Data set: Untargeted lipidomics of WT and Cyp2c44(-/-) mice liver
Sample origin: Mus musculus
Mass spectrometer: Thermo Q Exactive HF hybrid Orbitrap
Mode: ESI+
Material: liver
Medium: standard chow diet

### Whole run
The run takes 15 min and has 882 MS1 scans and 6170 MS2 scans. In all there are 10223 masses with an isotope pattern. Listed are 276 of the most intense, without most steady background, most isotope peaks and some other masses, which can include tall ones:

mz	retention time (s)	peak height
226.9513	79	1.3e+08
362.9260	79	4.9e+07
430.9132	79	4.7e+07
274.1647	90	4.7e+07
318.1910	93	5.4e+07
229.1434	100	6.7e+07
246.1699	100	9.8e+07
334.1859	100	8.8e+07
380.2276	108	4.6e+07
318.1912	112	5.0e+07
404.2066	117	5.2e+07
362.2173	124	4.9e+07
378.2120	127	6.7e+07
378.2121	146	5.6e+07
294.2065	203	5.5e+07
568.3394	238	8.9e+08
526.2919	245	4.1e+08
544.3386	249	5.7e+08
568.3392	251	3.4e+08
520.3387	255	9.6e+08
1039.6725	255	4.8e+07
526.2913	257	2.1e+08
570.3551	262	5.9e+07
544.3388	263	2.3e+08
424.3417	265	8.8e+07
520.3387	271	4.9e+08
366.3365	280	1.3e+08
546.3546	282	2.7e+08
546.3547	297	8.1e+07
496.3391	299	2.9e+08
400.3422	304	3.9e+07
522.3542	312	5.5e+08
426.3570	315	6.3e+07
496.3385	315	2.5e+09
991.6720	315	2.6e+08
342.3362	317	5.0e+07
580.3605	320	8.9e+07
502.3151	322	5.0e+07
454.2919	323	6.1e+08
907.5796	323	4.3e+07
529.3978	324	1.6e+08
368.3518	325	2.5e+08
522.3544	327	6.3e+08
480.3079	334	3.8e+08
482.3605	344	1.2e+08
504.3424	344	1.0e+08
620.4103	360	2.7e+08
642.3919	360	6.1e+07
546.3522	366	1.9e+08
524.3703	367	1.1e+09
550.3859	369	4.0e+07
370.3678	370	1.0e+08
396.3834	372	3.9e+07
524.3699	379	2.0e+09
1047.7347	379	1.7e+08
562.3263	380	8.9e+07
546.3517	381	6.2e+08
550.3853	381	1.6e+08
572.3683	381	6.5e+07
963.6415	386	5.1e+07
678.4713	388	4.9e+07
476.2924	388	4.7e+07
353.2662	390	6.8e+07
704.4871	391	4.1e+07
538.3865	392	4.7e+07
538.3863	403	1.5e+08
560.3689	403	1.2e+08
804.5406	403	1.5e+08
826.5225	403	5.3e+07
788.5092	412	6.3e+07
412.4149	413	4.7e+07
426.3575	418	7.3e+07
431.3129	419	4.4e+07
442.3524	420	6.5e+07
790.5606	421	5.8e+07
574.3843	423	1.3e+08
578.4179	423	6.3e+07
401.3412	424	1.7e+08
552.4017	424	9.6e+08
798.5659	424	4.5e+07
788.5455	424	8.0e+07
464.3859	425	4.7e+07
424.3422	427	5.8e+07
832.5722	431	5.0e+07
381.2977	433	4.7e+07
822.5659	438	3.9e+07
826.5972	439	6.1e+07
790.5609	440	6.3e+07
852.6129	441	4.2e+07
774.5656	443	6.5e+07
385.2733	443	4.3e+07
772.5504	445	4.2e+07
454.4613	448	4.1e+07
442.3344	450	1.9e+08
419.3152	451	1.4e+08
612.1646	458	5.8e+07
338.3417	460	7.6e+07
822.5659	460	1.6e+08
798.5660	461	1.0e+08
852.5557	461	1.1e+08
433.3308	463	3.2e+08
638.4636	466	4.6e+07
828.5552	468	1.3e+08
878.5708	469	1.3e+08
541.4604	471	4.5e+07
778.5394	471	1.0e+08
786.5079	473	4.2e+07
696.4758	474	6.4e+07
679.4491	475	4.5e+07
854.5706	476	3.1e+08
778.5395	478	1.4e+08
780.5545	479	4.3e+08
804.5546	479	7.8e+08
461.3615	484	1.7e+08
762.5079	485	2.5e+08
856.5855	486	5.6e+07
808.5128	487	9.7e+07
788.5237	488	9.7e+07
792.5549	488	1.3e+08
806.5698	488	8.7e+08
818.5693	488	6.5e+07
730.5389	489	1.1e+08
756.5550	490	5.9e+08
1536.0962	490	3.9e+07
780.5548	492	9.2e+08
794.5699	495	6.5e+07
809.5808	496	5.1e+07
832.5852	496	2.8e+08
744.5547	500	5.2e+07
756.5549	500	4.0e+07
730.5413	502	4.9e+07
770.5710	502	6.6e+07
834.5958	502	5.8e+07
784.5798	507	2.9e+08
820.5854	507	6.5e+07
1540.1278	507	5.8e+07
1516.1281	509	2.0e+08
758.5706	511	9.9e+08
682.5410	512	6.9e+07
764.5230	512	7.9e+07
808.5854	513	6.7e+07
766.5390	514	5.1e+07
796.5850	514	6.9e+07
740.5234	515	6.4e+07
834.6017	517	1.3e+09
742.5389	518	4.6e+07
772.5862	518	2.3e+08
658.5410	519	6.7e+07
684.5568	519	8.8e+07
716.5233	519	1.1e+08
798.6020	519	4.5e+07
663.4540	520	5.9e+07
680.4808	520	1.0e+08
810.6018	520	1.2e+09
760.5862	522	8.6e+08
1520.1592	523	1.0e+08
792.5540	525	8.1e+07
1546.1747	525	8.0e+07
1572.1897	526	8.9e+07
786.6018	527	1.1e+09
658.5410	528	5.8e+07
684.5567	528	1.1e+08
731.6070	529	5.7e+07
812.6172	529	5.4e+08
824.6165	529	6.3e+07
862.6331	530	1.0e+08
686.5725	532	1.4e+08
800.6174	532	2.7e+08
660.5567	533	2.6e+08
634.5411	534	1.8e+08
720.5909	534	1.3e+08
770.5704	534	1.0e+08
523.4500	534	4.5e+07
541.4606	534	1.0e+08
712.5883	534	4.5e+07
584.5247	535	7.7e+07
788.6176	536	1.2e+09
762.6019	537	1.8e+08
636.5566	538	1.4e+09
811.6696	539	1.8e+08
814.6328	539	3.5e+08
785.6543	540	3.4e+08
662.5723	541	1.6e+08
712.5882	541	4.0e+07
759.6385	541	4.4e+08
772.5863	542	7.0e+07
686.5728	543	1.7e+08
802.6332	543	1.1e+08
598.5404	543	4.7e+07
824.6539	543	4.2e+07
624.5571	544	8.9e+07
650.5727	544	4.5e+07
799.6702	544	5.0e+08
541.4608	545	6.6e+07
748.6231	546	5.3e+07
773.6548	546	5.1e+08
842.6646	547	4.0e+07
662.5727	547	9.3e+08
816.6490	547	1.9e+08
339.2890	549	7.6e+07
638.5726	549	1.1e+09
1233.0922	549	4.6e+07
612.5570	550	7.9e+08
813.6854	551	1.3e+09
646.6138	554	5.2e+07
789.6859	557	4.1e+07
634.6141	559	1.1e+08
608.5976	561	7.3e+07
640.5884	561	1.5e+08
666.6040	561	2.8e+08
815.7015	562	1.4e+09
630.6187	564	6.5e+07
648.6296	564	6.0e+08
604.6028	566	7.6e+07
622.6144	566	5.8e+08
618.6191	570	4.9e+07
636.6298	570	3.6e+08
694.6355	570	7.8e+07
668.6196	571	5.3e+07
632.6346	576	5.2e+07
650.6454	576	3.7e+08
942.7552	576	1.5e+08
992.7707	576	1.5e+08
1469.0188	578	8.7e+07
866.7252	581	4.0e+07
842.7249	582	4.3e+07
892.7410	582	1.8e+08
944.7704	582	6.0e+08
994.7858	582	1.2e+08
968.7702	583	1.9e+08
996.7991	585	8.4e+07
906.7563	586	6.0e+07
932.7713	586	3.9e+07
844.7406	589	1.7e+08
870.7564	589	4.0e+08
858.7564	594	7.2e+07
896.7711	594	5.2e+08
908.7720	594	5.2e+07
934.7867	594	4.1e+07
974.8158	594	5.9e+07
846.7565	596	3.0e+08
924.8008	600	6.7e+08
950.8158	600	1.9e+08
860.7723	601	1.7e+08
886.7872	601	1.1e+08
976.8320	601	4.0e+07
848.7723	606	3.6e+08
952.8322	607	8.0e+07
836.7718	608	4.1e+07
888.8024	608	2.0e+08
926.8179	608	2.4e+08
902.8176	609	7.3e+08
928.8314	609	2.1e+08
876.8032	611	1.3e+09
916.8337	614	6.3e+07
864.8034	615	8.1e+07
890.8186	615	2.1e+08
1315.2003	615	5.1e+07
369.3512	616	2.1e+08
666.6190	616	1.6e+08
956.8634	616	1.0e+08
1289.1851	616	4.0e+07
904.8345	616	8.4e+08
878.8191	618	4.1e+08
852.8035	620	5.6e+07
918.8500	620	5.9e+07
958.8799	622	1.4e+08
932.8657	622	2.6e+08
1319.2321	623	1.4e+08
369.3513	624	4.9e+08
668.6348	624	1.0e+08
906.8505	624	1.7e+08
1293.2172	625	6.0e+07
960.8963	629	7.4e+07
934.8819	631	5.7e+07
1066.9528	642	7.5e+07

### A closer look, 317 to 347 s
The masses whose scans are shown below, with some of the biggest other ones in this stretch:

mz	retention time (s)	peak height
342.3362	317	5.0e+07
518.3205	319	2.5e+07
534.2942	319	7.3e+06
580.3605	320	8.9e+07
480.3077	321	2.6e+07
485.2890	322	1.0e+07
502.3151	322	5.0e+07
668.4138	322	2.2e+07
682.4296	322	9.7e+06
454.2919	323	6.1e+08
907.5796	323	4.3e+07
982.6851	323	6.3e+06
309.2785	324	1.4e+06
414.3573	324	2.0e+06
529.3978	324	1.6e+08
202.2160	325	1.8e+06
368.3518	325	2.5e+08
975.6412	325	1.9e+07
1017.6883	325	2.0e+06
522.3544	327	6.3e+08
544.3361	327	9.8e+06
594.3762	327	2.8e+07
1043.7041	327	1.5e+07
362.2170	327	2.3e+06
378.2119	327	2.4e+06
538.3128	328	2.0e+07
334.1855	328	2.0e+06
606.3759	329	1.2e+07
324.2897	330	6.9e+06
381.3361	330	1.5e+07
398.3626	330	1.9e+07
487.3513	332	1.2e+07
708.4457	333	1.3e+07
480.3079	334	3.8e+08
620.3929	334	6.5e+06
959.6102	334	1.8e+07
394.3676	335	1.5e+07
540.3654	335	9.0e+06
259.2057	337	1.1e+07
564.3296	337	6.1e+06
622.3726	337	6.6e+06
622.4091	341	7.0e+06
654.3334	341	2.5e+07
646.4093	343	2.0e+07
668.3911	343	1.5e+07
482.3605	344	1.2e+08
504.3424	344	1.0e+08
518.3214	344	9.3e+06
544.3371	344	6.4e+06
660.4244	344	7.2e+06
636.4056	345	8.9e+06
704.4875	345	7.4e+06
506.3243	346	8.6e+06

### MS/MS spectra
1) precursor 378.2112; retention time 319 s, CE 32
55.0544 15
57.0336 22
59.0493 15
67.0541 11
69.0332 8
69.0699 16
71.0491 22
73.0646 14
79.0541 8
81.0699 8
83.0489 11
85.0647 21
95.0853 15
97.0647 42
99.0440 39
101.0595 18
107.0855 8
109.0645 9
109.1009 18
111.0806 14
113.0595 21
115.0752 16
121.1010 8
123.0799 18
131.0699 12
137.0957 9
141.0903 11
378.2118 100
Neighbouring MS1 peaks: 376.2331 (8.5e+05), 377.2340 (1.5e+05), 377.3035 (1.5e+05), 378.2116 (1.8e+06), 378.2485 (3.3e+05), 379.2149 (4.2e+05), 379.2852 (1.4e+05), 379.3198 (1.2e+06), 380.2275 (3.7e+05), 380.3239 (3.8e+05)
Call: Composition C17H32NO8+; not identified further.
Fragment ions: 378.2118: C17H32NO8+ precursor; 141.0903: C8H13O2+; 137.0957: C9H13O+; 131.0699: C6H11O3+; 115.0752: C6H11O2+; 113.0595: C6H9O2+; 111.0806: C7H11O+; 109.1009: C8H13+; 109.0645: C7H9O+; 107.0855: C8H11+; 101.0595: C5H9O2+; 99.0440: C5H7O2+; 97.0647: C6H9O+; 95.0853: C7H11+; 85.0647: C5H9O+; 83.0489: C5H7O+; 81.0699: C6H9+; 79.0541: C6H7+; 73.0646: C4H9O+; 71.0491: C4H7O+; 69.0699: C5H9+; 69.0332: C4H5O+; 67.0541: C5H7+; 59.0493: C3H7O+; 57.0336: C3H5O+; 55.0544: C4H7+
Structure candidates for C17H28O8 [M+NH4]+, most likely first: C(OCC(COCC1CO1)(COCC1CO1)COCC1CO1)C1CO1, p=0.12; not listed, p=0.88

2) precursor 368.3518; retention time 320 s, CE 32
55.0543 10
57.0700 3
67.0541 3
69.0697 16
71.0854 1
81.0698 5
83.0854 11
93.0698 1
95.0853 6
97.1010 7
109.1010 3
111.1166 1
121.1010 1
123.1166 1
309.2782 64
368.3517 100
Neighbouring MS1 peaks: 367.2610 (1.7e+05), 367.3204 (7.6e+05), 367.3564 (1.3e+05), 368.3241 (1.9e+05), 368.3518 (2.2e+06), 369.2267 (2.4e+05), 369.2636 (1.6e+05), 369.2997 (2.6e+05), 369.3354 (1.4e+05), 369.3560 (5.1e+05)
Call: Tentatively the lipid FA 18:1 ester of choline (C23H46NO2, [M]+).
Fragment ions: 368.3517: C23H46NO2+ precursor; 309.2782: C20H37O2+; 109.1010: C8H13+; 97.1010: C7H13+; 95.0853: C7H11+; 83.0854: C6H11+; 81.0698: C6H9+; 69.0697: C5H9+; 67.0541: C5H7+; 57.0700: C4H9+; 55.0543: C4H7+

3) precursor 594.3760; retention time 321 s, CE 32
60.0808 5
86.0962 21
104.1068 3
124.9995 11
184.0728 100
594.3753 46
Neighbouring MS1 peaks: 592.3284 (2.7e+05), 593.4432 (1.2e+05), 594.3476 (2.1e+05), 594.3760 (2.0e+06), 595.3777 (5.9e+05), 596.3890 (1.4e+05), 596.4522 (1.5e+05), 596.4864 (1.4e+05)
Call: Probably PC 21:1;O, C29H57NO9P, as [M]+.
Fragment ions: 594.3753: C29H57NO9P+ precursor; 184.0728: C5H15NO4P+; 124.9995: C2H6O4P+; 86.0962: C5H12N+; 60.0808: C3H10N+

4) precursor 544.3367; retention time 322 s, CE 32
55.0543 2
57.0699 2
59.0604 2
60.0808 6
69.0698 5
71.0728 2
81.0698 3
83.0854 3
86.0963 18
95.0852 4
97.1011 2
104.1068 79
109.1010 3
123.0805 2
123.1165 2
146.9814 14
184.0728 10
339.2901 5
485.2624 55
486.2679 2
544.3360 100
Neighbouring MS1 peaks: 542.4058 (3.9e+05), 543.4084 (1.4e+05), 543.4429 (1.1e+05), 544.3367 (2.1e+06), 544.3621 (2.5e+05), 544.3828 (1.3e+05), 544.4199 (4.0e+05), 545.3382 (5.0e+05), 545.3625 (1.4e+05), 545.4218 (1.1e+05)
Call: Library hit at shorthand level: LPC 18:1 | C26H52NO7P | [M+Na]+. (lysophosphatidylcholine).
Fragment ions: 544.3360: C26H52NNaO7P+ precursor; 485.2624: C23H43NaO7P+; 339.2901: C21H39O3+; 146.9814: C2H5NaO4P+; 109.1010: C8H13+; 104.1068: C5H14NO+; 97.1011: C7H13+; 95.0852: C7H11+; 86.0963: C5H12N+; 83.0854: C6H11+; 81.0698: C6H9+

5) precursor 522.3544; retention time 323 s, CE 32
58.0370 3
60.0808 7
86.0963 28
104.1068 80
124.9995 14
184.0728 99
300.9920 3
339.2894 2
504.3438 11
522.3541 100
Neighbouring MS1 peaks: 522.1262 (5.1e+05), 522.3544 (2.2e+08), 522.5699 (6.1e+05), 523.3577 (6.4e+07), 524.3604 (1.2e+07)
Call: Elutes with scan 4, and the two masses fit one molecule, C26H52NO7P, as [M+Na]+ there and [M+H]+ here. [M+H]+ of LPC 18:1, C26H52NO7P (rule-based lipid annotation).
Fragment ions: 522.3541: C26H53NO7P+ precursor; 504.3438: C26H51NO6P+; 184.0728: C5H15NO4P+; 124.9995: C2H6O4P+; 104.1068: C5H14NO+; 86.0963: C5H12N+; 60.0808: C3H10N+

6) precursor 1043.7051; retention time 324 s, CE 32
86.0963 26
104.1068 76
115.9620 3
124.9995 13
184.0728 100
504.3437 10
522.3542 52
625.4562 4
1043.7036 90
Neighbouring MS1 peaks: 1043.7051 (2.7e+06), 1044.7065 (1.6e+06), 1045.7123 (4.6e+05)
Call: Appears at about the same time as scan 4, and together they fit one molecule, C26H52NO7P, as [M+Na]+ there and [2M+H]+ here. So this ion is probably C52H105N2O14P2+.
Fragment ions: 1043.7036: C52H105N2O14P2+ precursor; 184.0728: C5H15NO4P+; 124.9995: C2H6O4P+; 104.1068: C5H14NO+; 86.0963: C5H12N+

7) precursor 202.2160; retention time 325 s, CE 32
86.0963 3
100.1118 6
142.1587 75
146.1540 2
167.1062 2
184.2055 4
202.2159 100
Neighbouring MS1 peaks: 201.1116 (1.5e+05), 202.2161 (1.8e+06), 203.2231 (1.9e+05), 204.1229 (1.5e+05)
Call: Ion C12H28NO+, likely [M+H]+ of C12H27NO; structure open. Class: Organonitrogen compounds.
Fragment ions: 202.2159: C12H28NO+ precursor; 184.2055: C12H26N+; 142.1587: C9H20N+; 100.1118: C6H14N+
Structure candidates for C12H27NO [M+H]+, most likely first: 4-(dibutylamino)butan-2-ol, CCCCN(CCCC)CCC(C)O (in silico), p=0.16; not listed, p=0.84

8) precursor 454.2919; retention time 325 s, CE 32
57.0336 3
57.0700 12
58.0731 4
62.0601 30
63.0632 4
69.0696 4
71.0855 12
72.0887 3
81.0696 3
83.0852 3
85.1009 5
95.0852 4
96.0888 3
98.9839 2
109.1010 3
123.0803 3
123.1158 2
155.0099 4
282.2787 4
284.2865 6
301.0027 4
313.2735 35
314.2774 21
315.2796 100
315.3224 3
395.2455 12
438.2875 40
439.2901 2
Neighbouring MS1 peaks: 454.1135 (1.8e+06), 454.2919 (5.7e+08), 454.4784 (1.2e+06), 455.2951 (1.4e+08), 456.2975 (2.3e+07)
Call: Lipid: LPE 16:0 (C21H44NO7P, [M+H]+).
Fragment ions: 313.2735: C19H37O3+; 282.2787: C18H36NO+; 85.1009: C6H13+; 71.0855: C5H11+; 62.0601: C2H8NO+; 57.0700: C4H9+

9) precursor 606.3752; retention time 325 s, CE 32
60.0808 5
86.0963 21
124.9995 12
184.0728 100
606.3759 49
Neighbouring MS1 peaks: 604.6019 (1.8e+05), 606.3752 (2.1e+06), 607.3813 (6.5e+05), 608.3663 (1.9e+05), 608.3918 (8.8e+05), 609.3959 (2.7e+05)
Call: Tentatively the lipid PC 22:2;O (C30H56NO9P, [M+H]+).
Fragment ions: 606.3759: C30H57NO9P+ precursor; 184.0728: C5H15NO4P+; 124.9995: C2H6O4P+; 86.0963: C5H12N+; 60.0808: C3H10N+

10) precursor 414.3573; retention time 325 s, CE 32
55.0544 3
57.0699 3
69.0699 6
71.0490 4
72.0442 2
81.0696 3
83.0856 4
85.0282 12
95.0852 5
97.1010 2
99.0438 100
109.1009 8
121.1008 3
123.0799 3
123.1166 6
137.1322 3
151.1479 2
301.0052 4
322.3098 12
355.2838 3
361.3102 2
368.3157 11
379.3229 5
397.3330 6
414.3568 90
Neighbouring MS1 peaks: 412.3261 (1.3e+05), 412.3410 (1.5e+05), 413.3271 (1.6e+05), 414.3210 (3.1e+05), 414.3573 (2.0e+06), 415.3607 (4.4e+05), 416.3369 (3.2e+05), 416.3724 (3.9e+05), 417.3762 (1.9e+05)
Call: Composition C24H48NO4+; not identified further.
Fragment ions: 414.3568: C24H48NO4+ precursor; 397.3330: C24H45O4+; 368.3157: C22H42NO3+; 322.3098: C21H40NO+; 109.1009: C8H13+; 99.0438: C5H7O2+; 95.0852: C7H11+; 85.0282: C4H5O2+; 83.0856: C6H11+; 69.0699: C5H9+

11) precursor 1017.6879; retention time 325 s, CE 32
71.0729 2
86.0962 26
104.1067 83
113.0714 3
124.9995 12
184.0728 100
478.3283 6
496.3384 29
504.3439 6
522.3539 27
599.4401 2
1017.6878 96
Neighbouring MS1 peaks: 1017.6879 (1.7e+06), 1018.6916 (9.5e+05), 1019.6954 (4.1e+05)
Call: Low-mass fragments fit 104.1067 C5H14NO+, 86.0962 C5H12N+. Formula: undetermined. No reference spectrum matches.

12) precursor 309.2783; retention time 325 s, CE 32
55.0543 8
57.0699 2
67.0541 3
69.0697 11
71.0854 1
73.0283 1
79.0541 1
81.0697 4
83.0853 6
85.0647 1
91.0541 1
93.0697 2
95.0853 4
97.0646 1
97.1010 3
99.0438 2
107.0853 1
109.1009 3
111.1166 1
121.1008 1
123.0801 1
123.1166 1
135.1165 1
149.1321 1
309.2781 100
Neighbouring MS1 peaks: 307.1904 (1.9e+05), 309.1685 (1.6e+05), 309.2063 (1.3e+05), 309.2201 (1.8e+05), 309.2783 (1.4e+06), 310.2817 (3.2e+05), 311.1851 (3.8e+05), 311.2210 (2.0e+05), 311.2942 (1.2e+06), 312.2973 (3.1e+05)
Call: Composition C20H37O2+; not identified further.
Fragment ions: 309.2781: C20H37O2+ precursor; 149.1321: C11H17+; 135.1165: C10H15+; 111.1166: C8H15+; 109.1009: C8H13+; 107.0853: C8H11+; 99.0438: C5H7O2+; 97.1010: C7H13+; 97.0646: C6H9O+; 95.0853: C7H11+; 93.0697: C7H9+; 91.0541: C7H7+; 85.0647: C5H9O+; 83.0853: C6H11+; 81.0697: C6H9+; 79.0541: C6H7+; 73.0283: C3H5O2+; 71.0854: C5H11+; 69.0697: C5H9+; 67.0541: C5H7+; 57.0699: C4H9+; 55.0543: C4H7+

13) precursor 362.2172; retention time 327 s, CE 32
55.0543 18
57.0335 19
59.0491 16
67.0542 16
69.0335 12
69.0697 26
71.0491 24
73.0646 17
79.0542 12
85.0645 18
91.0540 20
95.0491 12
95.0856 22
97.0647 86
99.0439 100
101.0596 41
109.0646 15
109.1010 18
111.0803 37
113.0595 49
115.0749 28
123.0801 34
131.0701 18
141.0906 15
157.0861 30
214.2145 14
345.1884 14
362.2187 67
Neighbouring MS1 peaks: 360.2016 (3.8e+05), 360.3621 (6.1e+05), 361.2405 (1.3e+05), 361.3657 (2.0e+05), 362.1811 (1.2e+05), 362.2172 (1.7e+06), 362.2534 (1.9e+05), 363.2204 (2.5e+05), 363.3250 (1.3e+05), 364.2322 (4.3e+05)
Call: Composition C17H32NO7+; not identified further.
Fragment ions: 362.2187: C17H32NO7+ precursor; 345.1884: C17H29O7+; 157.0861: C8H13O3+; 141.0906: C8H13O2+; 131.0701: C6H11O3+; 115.0749: C6H11O2+; 113.0595: C6H9O2+; 111.0803: C7H11O+; 109.1010: C8H13+; 109.0646: C7H9O+; 101.0596: C5H9O2+; 99.0439: C5H7O2+; 97.0647: C6H9O+; 95.0856: C7H11+; 95.0491: C6H7O+; 91.0540: C7H7+; 85.0645: C5H9O+; 79.0542: C6H7+; 73.0646: C4H9O+; 71.0491: C4H7O+; 69.0697: C5H9+; 69.0335: C4H5O+; 67.0542: C5H7+; 59.0491: C3H7O+; 57.0335: C3H5O+; 55.0543: C4H7+

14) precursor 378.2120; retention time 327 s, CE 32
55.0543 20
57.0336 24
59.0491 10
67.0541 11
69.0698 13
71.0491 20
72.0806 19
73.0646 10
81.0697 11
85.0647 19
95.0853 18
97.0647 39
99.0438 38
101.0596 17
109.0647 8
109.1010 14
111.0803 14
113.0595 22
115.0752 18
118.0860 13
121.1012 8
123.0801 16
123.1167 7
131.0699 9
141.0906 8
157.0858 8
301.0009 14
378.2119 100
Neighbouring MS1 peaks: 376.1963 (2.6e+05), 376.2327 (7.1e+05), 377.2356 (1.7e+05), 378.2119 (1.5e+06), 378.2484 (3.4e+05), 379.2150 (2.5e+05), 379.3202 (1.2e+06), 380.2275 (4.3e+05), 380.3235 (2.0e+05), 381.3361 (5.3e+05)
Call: Composition C17H32NO8+; not identified further.
Fragment ions: 378.2119: C17H32NO8+ precursor; 157.0858: C8H13O3+; 141.0906: C8H13O2+; 131.0699: C6H11O3+; 115.0752: C6H11O2+; 113.0595: C6H9O2+; 111.0803: C7H11O+; 109.1010: C8H13+; 109.0647: C7H9O+; 101.0596: C5H9O2+; 99.0438: C5H7O2+; 97.0647: C6H9O+; 95.0853: C7H11+; 85.0647: C5H9O+; 81.0697: C6H9+; 73.0646: C4H9O+; 71.0491: C4H7O+; 69.0698: C5H9+; 67.0541: C5H7+; 59.0491: C3H7O+; 57.0336: C3H5O+; 55.0543: C4H7+

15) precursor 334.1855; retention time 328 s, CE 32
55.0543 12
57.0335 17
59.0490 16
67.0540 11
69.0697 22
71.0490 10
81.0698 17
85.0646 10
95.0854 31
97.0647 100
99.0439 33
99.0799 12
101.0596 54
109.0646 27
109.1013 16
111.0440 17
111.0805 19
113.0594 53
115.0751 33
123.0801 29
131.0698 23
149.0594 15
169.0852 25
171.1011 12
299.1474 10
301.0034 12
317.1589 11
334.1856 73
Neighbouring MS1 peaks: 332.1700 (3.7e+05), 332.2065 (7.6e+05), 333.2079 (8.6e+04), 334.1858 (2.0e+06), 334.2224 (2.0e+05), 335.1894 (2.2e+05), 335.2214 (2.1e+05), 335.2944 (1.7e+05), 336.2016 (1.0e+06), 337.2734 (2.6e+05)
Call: Composition C15H28NO7+; not identified further.
Fragment ions: 334.1856: C15H28NO7+ precursor; 317.1589: C15H25O7+; 299.1474: C15H23O6+; 171.1011: C9H15O3+; 169.0852: C9H13O3+; 149.0594: C9H9O2+; 131.0698: C6H11O3+; 115.0751: C6H11O2+; 113.0594: C6H9O2+; 111.0805: C7H11O+; 111.0440: C6H7O2+; 109.1013: C8H13+; 109.0646: C7H9O+; 101.0596: C5H9O2+; 99.0799: C6H11O+; 99.0439: C5H7O2+; 97.0647: C6H9O+; 95.0854: C7H11+; 85.0646: C5H9O+; 81.0698: C6H9+; 71.0490: C4H7O+; 69.0697: C5H9+; 67.0540: C5H7+; 59.0490: C3H7O+; 57.0335: C3H5O+; 55.0543: C4H7+

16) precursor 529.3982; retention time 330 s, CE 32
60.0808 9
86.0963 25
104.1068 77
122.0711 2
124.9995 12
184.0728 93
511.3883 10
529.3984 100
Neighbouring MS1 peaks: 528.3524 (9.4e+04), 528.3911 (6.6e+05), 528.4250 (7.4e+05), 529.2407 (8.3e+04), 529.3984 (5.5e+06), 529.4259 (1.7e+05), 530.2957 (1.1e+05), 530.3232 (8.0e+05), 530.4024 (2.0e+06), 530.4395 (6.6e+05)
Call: Precursor loses H2O to 511.3883. Low-mass fragments fit 104.1068 C5H14NO+, 86.0963 C5H12N+, 60.0808 C3H10N+. Formula candidates: C25H58N2O7P+, score 0.31; C30H54N2NaO4+, score 0.15. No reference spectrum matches.

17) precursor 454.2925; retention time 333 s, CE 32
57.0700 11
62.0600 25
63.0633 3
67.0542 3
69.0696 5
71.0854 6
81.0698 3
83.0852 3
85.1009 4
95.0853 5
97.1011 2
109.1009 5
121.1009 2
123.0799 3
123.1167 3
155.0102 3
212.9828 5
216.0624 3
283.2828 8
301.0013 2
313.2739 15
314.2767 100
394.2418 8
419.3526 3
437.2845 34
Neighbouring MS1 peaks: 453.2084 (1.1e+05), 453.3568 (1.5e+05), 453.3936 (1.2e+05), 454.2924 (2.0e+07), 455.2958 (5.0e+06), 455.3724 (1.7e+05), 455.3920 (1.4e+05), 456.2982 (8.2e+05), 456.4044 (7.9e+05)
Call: Composition C21H45NO7P+; not identified further.

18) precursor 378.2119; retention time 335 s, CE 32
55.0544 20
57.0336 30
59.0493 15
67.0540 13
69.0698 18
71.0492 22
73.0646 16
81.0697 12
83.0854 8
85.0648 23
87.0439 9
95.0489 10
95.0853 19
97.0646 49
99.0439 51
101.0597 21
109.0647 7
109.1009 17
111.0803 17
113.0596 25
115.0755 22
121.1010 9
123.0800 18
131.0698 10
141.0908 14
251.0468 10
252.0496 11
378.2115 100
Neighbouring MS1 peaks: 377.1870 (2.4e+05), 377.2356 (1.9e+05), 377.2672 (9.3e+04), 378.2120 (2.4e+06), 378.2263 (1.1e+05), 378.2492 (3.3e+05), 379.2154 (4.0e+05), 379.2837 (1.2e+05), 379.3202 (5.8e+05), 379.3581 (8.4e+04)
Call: Ion C17H32NO8+, likely [M+NH4]+ of C17H28O8; structure open. A better scan would help confirm this.
Fragment ions: 378.2115: C17H32NO8+ precursor; 141.0908: C8H13O2+; 131.0698: C6H11O3+; 115.0755: C6H11O2+; 113.0596: C6H9O2+; 111.0803: C7H11O+; 109.1009: C8H13+; 109.0647: C7H9O+; 101.0597: C5H9O2+; 99.0439: C5H7O2+; 97.0646: C6H9O+; 95.0853: C7H11+; 95.0489: C6H7O+; 87.0439: C4H7O2+; 85.0648: C5H9O+; 83.0854: C6H11+; 81.0697: C6H9+; 73.0646: C4H9O+; 71.0492: C4H7O+; 69.0698: C5H9+; 67.0540: C5H7+; 59.0493: C3H7O+; 57.0336: C3H5O+; 55.0544: C4H7+

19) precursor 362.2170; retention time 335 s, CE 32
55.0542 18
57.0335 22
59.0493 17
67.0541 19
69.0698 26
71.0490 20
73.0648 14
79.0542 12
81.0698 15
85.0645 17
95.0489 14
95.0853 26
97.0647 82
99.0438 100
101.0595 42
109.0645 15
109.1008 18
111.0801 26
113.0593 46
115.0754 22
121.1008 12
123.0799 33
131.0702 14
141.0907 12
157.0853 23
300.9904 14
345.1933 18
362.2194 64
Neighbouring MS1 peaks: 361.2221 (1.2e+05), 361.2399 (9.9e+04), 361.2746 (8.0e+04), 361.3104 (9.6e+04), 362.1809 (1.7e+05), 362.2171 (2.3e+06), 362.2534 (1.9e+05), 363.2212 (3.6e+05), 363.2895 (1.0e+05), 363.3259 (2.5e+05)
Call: Ion C17H32NO7+, likely [M+NH4]+ of C17H28O7; structure open. A better scan would help confirm this.
Fragment ions: 362.2194: C17H32NO7+ precursor; 157.0853: C8H13O3+; 141.0907: C8H13O2+; 131.0702: C6H11O3+; 115.0754: C6H11O2+; 113.0593: C6H9O2+; 111.0801: C7H11O+; 109.1008: C8H13+; 109.0645: C7H9O+; 101.0595: C5H9O2+; 99.0438: C5H7O2+; 97.0647: C6H9O+; 95.0853: C7H11+; 95.0489: C6H7O+; 85.0645: C5H9O+; 81.0698: C6H9+; 79.0542: C6H7+; 73.0648: C4H9O+; 71.0490: C4H7O+; 69.0698: C5H9+; 67.0541: C5H7+; 59.0493: C3H7O+; 57.0335: C3H5O+; 55.0542: C4H7+

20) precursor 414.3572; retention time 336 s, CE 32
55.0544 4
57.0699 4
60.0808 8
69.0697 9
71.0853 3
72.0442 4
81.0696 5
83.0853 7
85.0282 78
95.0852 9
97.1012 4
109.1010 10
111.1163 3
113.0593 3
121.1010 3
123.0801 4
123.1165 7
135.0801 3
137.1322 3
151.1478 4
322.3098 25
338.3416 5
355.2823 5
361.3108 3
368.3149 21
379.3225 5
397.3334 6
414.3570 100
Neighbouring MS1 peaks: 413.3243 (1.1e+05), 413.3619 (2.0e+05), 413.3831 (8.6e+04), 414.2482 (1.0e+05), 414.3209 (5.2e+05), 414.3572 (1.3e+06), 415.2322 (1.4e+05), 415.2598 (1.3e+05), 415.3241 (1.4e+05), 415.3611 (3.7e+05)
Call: acylcarnitine; CAR 17:0; C24H47NO4; [M+H]+.
Fragment ions: 414.3570: C24H48NO4+ precursor; 379.3225: C24H43O3+; 368.3149: C22H42NO3+; 355.2823: C21H39O4+; 338.3416: C22H44NO+; 322.3098: C21H40NO+; 151.1478: C11H19+; 113.0593: C6H9O2+; 111.1163: C8H15+; 109.1010: C8H13+; 97.1012: C7H13+; 95.0852: C7H11+; 85.0282: C4H5O2+; 83.0853: C6H11+; 81.0696: C6H9+; 72.0442: C3H6NO+; 69.0697: C5H9+; 60.0808: C3H10N+; 57.0699: C4H9+; 55.0544: C4H7+

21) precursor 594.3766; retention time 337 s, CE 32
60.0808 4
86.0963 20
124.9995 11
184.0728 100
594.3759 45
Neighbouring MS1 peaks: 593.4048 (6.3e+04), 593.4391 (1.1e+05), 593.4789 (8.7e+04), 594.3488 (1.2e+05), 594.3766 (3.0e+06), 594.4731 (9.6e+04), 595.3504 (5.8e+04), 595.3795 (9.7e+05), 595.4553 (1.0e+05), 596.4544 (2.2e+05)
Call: Probably PC 21:1;O, C29H57NO9P, as [M]+.
Fragment ions: 594.3759: C29H57NO9P+ precursor; 184.0728: C5H15NO4P+; 124.9995: C2H6O4P+; 86.0963: C5H12N+; 60.0808: C3H10N+

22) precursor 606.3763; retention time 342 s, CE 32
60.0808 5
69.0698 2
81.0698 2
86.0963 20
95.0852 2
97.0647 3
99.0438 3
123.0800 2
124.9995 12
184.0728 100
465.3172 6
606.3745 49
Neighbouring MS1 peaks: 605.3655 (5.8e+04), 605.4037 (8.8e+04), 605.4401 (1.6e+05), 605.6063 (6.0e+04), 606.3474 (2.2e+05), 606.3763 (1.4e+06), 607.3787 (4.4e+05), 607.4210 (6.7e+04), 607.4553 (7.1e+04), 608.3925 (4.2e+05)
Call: Tentatively the lipid PC 22:2;O (C30H56NO9P, [M+H]+).
Fragment ions: 606.3745: C30H57NO9P+ precursor; 465.3172: C27H45O6+; 184.0728: C5H15NO4P+; 124.9995: C2H6O4P+; 86.0963: C5H12N+; 60.0808: C3H10N+

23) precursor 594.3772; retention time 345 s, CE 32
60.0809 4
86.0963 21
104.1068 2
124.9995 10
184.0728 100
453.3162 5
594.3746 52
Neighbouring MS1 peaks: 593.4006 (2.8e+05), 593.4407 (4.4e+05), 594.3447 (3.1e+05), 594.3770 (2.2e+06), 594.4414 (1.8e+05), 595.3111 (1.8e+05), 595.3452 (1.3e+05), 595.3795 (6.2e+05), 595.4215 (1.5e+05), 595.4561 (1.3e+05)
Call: Probably PC 21:1;O, C29H57NO9P, as [M]+.
Fragment ions: 594.3746: C29H57NO9P+ precursor; 184.0728: C5H15NO4P+; 124.9995: C2H6O4P+; 86.0963: C5H12N+; 60.0809: C3H10N+

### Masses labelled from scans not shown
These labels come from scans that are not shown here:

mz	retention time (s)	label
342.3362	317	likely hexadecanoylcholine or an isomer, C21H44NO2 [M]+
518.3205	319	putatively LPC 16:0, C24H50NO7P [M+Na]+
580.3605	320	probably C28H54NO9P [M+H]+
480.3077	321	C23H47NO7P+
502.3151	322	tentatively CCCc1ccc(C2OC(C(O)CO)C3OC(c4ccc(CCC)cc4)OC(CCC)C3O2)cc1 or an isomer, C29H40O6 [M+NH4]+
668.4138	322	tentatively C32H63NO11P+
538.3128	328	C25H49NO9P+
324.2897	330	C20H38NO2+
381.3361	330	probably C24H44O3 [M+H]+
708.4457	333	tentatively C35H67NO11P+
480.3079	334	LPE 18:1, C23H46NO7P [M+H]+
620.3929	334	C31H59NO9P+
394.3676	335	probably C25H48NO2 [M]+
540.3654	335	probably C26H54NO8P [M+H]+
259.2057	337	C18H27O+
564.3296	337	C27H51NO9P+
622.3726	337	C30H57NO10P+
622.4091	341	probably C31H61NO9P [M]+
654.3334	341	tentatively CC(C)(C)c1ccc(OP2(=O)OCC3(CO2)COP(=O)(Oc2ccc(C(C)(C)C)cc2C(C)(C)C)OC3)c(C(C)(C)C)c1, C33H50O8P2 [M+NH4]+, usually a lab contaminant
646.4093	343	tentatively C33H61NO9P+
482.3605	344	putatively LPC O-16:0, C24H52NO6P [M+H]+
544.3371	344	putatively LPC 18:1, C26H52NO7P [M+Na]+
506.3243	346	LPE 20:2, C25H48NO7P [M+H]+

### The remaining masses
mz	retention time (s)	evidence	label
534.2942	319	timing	probably [M+K]+ of the molecule that gives 518.3205 (putatively LPC 16:0)
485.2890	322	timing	probably [M+H]+ of the molecule that gives 502.3151 (C29H40O6)
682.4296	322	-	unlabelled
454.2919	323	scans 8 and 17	LPE 16:0, C21H44NO7P [M+H]+
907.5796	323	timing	probably [2M+H]+ of the molecule that gives 454.2919 (LPE 16:0)
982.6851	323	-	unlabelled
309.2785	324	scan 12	C20H37O2+
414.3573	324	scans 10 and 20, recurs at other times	CAR 17:0, C24H47NO4 [M+H]+ (perhaps background, or a peak's tail)
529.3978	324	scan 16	unlabelled
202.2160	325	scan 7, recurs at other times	probably C12H27NO [M+H]+ (perhaps background, or a peak's tail)
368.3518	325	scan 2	tentatively FA 18:1 ester of choline, C23H46NO2 [M]+
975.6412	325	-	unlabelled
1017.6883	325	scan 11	unlabelled
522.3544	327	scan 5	LPC 18:1, C26H52NO7P [M+H]+
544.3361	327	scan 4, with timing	probably [M+Na]+ of the molecule that gives 522.3544 (LPC 18:1)
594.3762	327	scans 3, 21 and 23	likely PC 21:1;O, C29H57NO9P [M]+
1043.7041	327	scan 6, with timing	probably [2M+H]+ of the molecule that gives 522.3544 (LPC 18:1)
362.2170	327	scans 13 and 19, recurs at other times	probably C17H28O7 [M+NH4]+ (perhaps background, or a peak's tail)
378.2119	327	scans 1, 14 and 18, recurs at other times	probably C17H28O8 [M+NH4]+ (perhaps background, or a peak's tail)
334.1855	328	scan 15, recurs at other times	C15H28NO7+ (perhaps background, or a peak's tail)
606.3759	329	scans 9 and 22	tentatively PC 22:2;O, C30H56NO9P [M+H]+
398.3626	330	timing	probably [M+NH4]+ of the molecule that gives 381.3361 (C24H44O3)
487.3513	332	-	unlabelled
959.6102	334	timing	probably [2M+H]+ of the molecule that gives 480.3079 (LPE 18:1)
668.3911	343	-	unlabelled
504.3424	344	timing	probably [M+Na]+ of the molecule that gives 482.3605 (putatively LPC O-16:0)
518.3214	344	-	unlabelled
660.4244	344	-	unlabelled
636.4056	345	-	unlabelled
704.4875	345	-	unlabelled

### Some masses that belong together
- At 319 s, 2 masses probably come from one molecule, putatively LPC 16:0 (C24H50NO7P): 518.3205 [M+Na]+ and 534.2942 [M+K]+.
- At 322 s, 2 masses probably come from one molecule, tentatively CCCc1ccc(C2OC(C(O)CO)C3OC(c4ccc(CCC)cc4)OC(CCC)C3O2)cc1 or an isomer (C29H40O6): 502.3151 [M+NH4]+ and 485.2890 [M+H]+.
- At 323 s, 2 masses probably come from one molecule, LPE 16:0 (C21H44NO7P): 454.2919 [M+H]+ and 907.5796 [2M+H]+.
- At 327 s, 3 masses probably come from one molecule, LPC 18:1 (C26H52NO7P): 522.3544 [M+H]+, 544.3361 [M+Na]+ and 1043.7041 [2M+H]+.
- At 330 s, 2 masses probably come from one molecule, C24H44O3: 381.3361 [M+H]+ and 398.3626 [M+NH4]+.
- At 334 s, 2 masses probably come from one molecule, LPE 18:1 (C23H46NO7P): 480.3079 [M+H]+ and 959.6102 [2M+H]+.
- At 344 s, 2 masses probably come from one molecule, putatively LPC O-16:0 (C24H52NO6P): 482.3605 [M+H]+ and 504.3424 [M+Na]+.